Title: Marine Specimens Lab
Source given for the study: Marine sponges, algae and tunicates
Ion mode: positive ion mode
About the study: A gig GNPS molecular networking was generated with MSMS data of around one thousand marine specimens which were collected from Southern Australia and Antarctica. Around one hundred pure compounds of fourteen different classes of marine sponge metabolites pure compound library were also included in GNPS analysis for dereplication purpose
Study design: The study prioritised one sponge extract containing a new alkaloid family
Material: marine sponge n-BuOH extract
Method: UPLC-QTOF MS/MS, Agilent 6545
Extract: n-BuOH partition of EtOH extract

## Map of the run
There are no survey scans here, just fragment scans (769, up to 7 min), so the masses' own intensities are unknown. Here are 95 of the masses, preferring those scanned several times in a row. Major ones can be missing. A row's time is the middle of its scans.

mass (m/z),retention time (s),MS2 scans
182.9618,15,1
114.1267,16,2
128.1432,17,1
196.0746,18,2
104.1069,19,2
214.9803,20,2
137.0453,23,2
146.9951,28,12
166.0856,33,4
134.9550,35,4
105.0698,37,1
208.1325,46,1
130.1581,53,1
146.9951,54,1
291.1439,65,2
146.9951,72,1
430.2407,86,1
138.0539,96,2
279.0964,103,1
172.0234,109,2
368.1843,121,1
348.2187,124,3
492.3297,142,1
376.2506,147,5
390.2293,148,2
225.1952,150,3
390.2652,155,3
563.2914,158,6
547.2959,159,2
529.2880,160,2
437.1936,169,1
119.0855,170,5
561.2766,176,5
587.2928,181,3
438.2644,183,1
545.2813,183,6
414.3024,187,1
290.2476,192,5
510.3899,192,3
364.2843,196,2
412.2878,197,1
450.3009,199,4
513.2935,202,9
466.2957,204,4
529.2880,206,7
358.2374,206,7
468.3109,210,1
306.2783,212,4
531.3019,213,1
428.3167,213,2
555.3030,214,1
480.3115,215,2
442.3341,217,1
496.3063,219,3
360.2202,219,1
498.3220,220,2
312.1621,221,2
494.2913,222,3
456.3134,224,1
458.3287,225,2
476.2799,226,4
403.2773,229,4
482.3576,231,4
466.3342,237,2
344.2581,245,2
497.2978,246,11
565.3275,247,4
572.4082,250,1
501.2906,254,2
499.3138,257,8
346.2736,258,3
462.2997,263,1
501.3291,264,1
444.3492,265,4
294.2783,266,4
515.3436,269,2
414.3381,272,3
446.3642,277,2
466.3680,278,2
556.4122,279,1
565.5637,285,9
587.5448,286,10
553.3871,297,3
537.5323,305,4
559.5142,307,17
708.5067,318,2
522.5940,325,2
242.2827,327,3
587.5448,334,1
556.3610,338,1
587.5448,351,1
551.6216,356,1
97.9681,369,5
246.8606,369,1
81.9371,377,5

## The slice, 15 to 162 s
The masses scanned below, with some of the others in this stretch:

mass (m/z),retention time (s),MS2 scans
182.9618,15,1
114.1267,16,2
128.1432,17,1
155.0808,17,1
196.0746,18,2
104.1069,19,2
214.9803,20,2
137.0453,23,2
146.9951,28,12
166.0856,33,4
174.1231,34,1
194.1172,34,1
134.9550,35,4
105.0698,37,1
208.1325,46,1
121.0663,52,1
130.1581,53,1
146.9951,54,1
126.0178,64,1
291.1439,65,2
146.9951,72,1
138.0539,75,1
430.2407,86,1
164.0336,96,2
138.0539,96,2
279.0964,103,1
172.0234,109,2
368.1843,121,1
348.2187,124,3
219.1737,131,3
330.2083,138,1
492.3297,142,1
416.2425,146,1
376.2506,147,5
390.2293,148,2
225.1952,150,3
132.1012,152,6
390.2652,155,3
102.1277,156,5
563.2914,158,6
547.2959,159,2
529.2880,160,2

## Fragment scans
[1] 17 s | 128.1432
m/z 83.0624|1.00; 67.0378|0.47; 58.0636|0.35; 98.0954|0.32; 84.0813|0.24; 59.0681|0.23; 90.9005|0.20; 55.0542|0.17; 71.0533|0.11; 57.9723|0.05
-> Ion C8H18N+, likely [M+H]+ of C8H17N; structure open. Some main peaks are unassigned, so the spectrum may be mixed.

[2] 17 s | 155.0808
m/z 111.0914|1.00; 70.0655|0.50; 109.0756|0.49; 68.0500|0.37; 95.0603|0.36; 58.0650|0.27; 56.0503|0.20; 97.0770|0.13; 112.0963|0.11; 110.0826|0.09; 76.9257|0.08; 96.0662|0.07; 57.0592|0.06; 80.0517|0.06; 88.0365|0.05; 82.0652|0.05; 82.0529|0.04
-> Ion C7H11N2O2+, likely [M+H]+ of C7H10N2O2; structure open. Estimated probability 0.77.
Peaks: m/z 56.0503 C3H6N+ (loss of C4H5NO2); m/z 58.0650 C3H8N+ (loss of C4H3NO2); m/z 68.0500 C4H6N+ (loss of C3H5NO2); m/z 70.0655 C4H8N+ (loss of C3H3NO2); m/z 82.0652 C5H8N+ (loss of C2H3NO2); m/z 95.0603 C5H7N2+ (loss of C2H4O2); m/z 97.0770 C5H9N2+ (loss of C2H2O2); m/z 109.0756 C6H9N2+ (loss of CH2O2); m/z 111.0914 C6H11N2+ (loss of CO2)

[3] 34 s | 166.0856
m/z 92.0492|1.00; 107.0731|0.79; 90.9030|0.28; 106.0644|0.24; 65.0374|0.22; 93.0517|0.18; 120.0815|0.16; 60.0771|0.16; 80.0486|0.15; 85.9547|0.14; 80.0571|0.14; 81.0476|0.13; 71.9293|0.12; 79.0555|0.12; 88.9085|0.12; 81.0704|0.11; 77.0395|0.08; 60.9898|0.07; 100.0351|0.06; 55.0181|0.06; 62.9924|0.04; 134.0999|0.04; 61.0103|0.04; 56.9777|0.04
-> Ion C9H12NO2+, likely [M+H]+ of C9H11NO2; structure open. Estimated probability 0.93. Likely class: Pyridines and derivatives.
Peaks: m/z 55.0181 C3H3O+; m/z 65.0374 C5H5+; m/z 77.0395 C6H5+ (loss of C3H7NO2); m/z 79.0555 C6H7+ (loss of C3H5NO2); m/z 80.0486 C5H6N+ (loss of C4H6O2); m/z 81.0704 C6H9+ (loss of C3H3NO2); m/z 92.0492 C6H6N+ (loss of C3H6O2); m/z 106.0644 C7H8N+ (loss of C2H4O2); m/z 120.0815 C8H10N+ (loss of CH2O2)

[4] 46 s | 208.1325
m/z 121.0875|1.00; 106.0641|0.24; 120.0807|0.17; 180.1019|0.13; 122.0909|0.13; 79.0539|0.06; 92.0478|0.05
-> The ion is C12H18NO2+. Estimated probability 1.00.
Peaks: m/z 79.0539 C6H7+; m/z 106.0641 C7H8N+; m/z 120.0807 C8H10N+ (loss of C4H8O2); m/z 180.1019 C10H14NO2+ (loss of C2H4)

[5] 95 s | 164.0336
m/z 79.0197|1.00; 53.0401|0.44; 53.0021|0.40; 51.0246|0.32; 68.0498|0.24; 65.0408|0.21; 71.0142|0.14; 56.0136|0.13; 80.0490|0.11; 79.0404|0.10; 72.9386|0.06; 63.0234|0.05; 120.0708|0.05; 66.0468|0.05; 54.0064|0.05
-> Tentative composition C8H6NO3+. Some main peaks are unassigned, so the spectrum may be mixed.

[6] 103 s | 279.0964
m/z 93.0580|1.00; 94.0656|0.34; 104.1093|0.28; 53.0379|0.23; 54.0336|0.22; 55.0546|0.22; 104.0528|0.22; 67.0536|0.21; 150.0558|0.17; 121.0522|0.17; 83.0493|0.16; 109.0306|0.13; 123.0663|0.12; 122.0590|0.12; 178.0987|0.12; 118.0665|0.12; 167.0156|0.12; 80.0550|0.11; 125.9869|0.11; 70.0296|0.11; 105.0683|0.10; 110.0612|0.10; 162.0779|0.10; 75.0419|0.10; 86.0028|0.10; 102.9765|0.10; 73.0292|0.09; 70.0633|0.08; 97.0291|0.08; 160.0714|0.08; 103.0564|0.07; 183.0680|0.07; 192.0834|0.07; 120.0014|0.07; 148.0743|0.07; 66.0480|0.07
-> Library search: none. No formula scored well. Mass differences fit C5H7NO3 to 150.0558. By mass alone: 110.0612 C6H8NO+, 94.0656 C6H8N+, 73.0292 C3H5O2+, 70.0296 C3H4NO+, 55.0546 C4H7+, 54.0336 C3H4N+.

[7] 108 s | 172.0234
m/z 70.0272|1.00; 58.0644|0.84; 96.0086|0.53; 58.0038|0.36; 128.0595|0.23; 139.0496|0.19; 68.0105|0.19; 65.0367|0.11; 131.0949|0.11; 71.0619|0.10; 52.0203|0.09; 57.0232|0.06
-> Tentative composition C6H6NO5+. Estimated probability 0.57.
Peaks: m/z 70.0272 C3H4NO+; m/z 96.0086 C4H2NO2+ (loss of C2H4O3)

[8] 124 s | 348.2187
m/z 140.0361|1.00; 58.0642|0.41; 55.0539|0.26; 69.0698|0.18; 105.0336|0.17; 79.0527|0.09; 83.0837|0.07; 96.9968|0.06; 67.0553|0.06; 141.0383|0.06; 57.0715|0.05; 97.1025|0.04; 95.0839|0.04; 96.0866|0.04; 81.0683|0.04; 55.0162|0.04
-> Ion C17H34NO4S+, likely [M+H]+ of C17H33NO4S; structure open. Estimated probability 0.84.
Candidates for C17H33NO4S [M+H]+, with the chance of each: CCCCC=CCCCCCCCC(=O)N(C)CCS(=O)(=O)O (in silico), p=0.20; none of these, p=0.80
Peaks: m/z 55.0539 C4H7+; m/z 58.0642 C3H8N+; m/z 67.0553 C5H7+; m/z 69.0698 C5H9+; m/z 79.0527 C6H7+; m/z 81.0683 C6H9+; m/z 95.0839 C7H11+; m/z 97.1025 C7H13+; m/z 105.0336 C7H5O+; m/z 140.0361 C3H10NO3S+

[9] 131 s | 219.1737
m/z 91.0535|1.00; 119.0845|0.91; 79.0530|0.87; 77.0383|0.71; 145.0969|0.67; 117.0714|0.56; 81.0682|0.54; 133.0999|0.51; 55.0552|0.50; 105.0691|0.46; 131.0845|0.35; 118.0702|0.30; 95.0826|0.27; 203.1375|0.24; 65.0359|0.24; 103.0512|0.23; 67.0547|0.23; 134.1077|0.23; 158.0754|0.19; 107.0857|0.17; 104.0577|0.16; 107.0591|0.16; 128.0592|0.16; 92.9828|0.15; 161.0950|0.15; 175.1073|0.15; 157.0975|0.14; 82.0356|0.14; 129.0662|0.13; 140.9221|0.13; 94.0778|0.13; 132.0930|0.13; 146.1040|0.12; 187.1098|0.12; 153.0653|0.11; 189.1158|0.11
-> The ion is C15H23O+. Estimated probability 1.00.
Peaks: m/z 55.0552 C4H7+; m/z 67.0547 C5H7+; m/z 77.0383 C6H5+; m/z 79.0530 C6H7+; m/z 91.0535 C7H7+; m/z 105.0691 C8H9+; m/z 107.0857 C8H11+; m/z 119.0845 C9H11+; m/z 131.0845 C10H11+ (loss of C5H12O); m/z 133.0999 C10H13+ (loss of C5H10O); m/z 161.0950 C11H13O+ (loss of C4H10)

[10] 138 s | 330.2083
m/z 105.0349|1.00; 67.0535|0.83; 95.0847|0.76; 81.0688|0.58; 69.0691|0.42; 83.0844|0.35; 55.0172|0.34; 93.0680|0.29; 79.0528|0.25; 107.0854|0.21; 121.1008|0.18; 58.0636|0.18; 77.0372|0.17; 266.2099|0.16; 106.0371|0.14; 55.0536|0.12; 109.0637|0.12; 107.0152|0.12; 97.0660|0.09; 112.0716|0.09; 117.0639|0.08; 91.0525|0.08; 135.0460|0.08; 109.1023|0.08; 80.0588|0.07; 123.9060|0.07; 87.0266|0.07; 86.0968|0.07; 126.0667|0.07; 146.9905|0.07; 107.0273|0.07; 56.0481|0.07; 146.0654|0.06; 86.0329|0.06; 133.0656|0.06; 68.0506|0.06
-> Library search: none. Tentative formulas, best first: C17H32NO3S+ 0.63; C20H28NO3+ 0.14. Top candidate: [M+H]+ of C17H31NO3S. Assuming C17H32NO3S+: assigned product ions: 266.2099 C16H28NO2+, 135.0460 C5H11O2S+, 133.0656 C9H9O+, 121.1008 C9H13+, 109.1023 C8H13+, 109.0637 C7H9O+, 107.0854 C8H11+, 107.0152 C3H7O2S+, 105.0349 C7H5O+, 97.0660 C6H9O+, 95.0847 C7H11+, 87.0266 C4H7S+, 86.0968 C5H12N+, 83.0844 C6H11+, 81.0688 C6H9+, 79.0528 C6H7+, 77.0372 C6H5+, 69.0691 C5H9+, 68.0506 C4H6N+, 67.0535 C5H7+, 58.0636 C3H8N+, 56.0481 C3H6N+, 55.0536 C4H7+, 55.0172 C3H3O+.

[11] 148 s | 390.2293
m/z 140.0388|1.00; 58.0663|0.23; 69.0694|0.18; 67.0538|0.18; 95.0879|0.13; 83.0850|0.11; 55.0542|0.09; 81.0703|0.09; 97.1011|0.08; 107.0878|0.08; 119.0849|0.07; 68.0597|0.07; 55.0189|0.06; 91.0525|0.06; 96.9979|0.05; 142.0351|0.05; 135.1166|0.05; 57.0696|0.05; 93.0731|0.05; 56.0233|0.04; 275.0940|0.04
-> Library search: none. No formula scored well. By mass alone: 135.1166 C10H15+, 97.1011 C7H13+, 83.0850 C6H11+, 81.0703 C6H9+, 69.0694 C5H9+, 58.0663 C3H8N+, 55.0542 C4H7+, 55.0189 C3H3O+.

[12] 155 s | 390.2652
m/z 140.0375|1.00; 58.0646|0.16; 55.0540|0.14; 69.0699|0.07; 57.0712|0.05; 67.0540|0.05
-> Ion C20H40NO4S+, likely [M+H]+ of C20H39NO4S; structure open. Estimated probability 0.81.
Peaks: m/z 55.0540 C4H7+; m/z 57.0712 C4H9+; m/z 58.0646 C3H8N+; m/z 67.0540 C5H7+; m/z 69.0699 C5H9+; m/z 140.0375 C3H10NO3S+

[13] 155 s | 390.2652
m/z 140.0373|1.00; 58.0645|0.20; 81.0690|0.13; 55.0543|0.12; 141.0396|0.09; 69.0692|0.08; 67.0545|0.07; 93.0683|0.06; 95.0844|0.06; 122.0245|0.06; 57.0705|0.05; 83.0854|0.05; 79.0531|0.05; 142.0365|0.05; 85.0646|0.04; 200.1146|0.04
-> Ion C20H40NO4S+, likely [M+H]+ of C20H39NO4S; structure open. Estimated probability 0.79.
Peaks: m/z 55.0543 C4H7+; m/z 57.0705 C4H9+; m/z 58.0645 C3H8N+; m/z 67.0545 C5H7+; m/z 69.0692 C5H9+; m/z 79.0531 C6H7+; m/z 81.0690 C6H9+; m/z 83.0854 C6H11+; m/z 85.0646 C5H9O+; m/z 93.0683 C7H9+; m/z 95.0844 C7H11+; m/z 122.0245 C6H4NO2+; m/z 140.0373 C3H10NO3S+

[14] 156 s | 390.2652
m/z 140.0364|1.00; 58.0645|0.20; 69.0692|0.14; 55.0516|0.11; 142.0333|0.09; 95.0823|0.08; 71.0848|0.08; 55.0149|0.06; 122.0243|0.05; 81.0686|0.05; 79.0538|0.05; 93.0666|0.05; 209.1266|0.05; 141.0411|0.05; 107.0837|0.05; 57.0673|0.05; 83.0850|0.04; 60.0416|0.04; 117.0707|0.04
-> Ion C20H40NO4S+, likely [M+H]+ of C20H39NO4S; structure open. Estimated probability 0.79.
Peaks: m/z 58.0645 C3H8N+; m/z 69.0692 C5H9+; m/z 71.0848 C5H11+; m/z 79.0538 C6H7+; m/z 81.0686 C6H9+; m/z 83.0850 C6H11+; m/z 117.0707 C9H9+; m/z 122.0243 C6H4NO2+; m/z 140.0364 C3H10NO3S+; m/z 142.0333 C6H8NOS+

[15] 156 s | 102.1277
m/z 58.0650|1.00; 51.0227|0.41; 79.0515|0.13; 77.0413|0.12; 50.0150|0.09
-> Ion C6H16N+, likely [M+H]+ of C6H15N; structure open. Estimated probability 0.87. Likely class: Organonitrogen compounds.
Candidates, with the chance of each: Triethylamine, CCN(CC)CC as [M+H]+, p=0.41; trimethyl(propyl)azanium, CCC[N+](C)(C)C as [M]+, p=0.06; N,N-dimethylbutylamine, CCCCN(C)C as [M+H]+, p=0.05; hexylamine, CCCCCCN as [M+H]+, p=0.03; none of these, p=0.45
Peaks: m/z 58.0650 C3H8N+ (loss of C3H8)

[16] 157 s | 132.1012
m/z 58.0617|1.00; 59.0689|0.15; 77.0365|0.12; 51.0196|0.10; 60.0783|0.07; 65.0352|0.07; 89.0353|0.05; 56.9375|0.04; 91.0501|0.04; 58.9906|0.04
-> The ion is C6H14NO2+. A better scan would help confirm this. Some main peaks are unassigned, so the spectrum may be mixed.

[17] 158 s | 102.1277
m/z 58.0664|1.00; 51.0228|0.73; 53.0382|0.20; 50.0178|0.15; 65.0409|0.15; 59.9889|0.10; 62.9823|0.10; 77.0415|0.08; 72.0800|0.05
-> Ion C6H16N+, likely [M+H]+ of C6H15N; structure open.

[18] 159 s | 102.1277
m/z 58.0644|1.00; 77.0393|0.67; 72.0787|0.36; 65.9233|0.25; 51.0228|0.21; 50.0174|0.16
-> The ion is C6H16N+. A better scan would help confirm this. Some main peaks are unassigned, so the spectrum may be mixed.

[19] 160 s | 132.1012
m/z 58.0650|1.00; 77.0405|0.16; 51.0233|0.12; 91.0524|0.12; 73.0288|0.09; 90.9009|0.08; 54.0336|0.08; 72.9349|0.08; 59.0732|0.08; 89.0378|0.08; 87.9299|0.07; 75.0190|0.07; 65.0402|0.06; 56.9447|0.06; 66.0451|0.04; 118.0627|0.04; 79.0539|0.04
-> Ion C6H14NO2+, likely [M+H]+ of C6H13NO2; structure open. A better scan would help confirm this. Estimated probability 0.82.
Peaks: m/z 51.0233 C4H3+; m/z 54.0336 C3H4N+; m/z 58.0650 C3H8N+ (loss of C3H6O2); m/z 73.0288 C3H5O2+ (loss of C3H9N); m/z 79.0539 C6H7+ (loss of 2 H2O + NH3)

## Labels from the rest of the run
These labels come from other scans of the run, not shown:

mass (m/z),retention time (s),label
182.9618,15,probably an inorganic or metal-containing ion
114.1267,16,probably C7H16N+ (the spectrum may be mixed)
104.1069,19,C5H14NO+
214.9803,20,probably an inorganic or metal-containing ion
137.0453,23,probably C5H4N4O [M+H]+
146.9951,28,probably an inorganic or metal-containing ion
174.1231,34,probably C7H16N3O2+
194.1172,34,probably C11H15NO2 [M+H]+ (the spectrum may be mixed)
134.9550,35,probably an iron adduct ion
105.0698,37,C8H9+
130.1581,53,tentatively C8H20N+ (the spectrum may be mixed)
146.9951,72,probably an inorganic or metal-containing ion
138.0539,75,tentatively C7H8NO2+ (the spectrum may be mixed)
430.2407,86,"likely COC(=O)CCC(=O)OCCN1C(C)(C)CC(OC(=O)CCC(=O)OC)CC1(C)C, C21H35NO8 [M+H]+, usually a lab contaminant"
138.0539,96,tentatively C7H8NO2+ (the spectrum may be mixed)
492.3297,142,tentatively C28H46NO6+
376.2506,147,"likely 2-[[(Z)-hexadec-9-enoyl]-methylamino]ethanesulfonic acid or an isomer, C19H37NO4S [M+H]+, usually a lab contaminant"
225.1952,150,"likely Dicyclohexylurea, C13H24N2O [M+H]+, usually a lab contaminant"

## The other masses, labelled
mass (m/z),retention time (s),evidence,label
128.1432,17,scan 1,probably C8H17N [M+H]+ (the spectrum may be mixed)
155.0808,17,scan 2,probably C7H10N2O2 [M+H]+
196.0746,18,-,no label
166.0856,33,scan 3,probably C9H11NO2 [M+H]+
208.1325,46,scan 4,C12H18NO2+
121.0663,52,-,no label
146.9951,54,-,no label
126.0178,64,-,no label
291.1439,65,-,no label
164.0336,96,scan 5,tentatively C8H6NO3+ (the spectrum may be mixed)
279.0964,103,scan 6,no label
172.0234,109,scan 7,tentatively C6H6NO5+
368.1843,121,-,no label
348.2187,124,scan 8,probably C17H33NO4S [M+H]+
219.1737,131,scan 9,C15H23O+
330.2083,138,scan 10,no label
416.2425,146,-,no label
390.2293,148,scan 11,no label
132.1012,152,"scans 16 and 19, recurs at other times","probably C6H13NO2 [M+H]+ (perhaps background, or a peak's tail)"
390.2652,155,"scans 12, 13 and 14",probably C20H39NO4S [M+H]+
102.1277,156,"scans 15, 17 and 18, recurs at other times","probably C6H15N [M+H]+ (perhaps background, or a peak's tail)"
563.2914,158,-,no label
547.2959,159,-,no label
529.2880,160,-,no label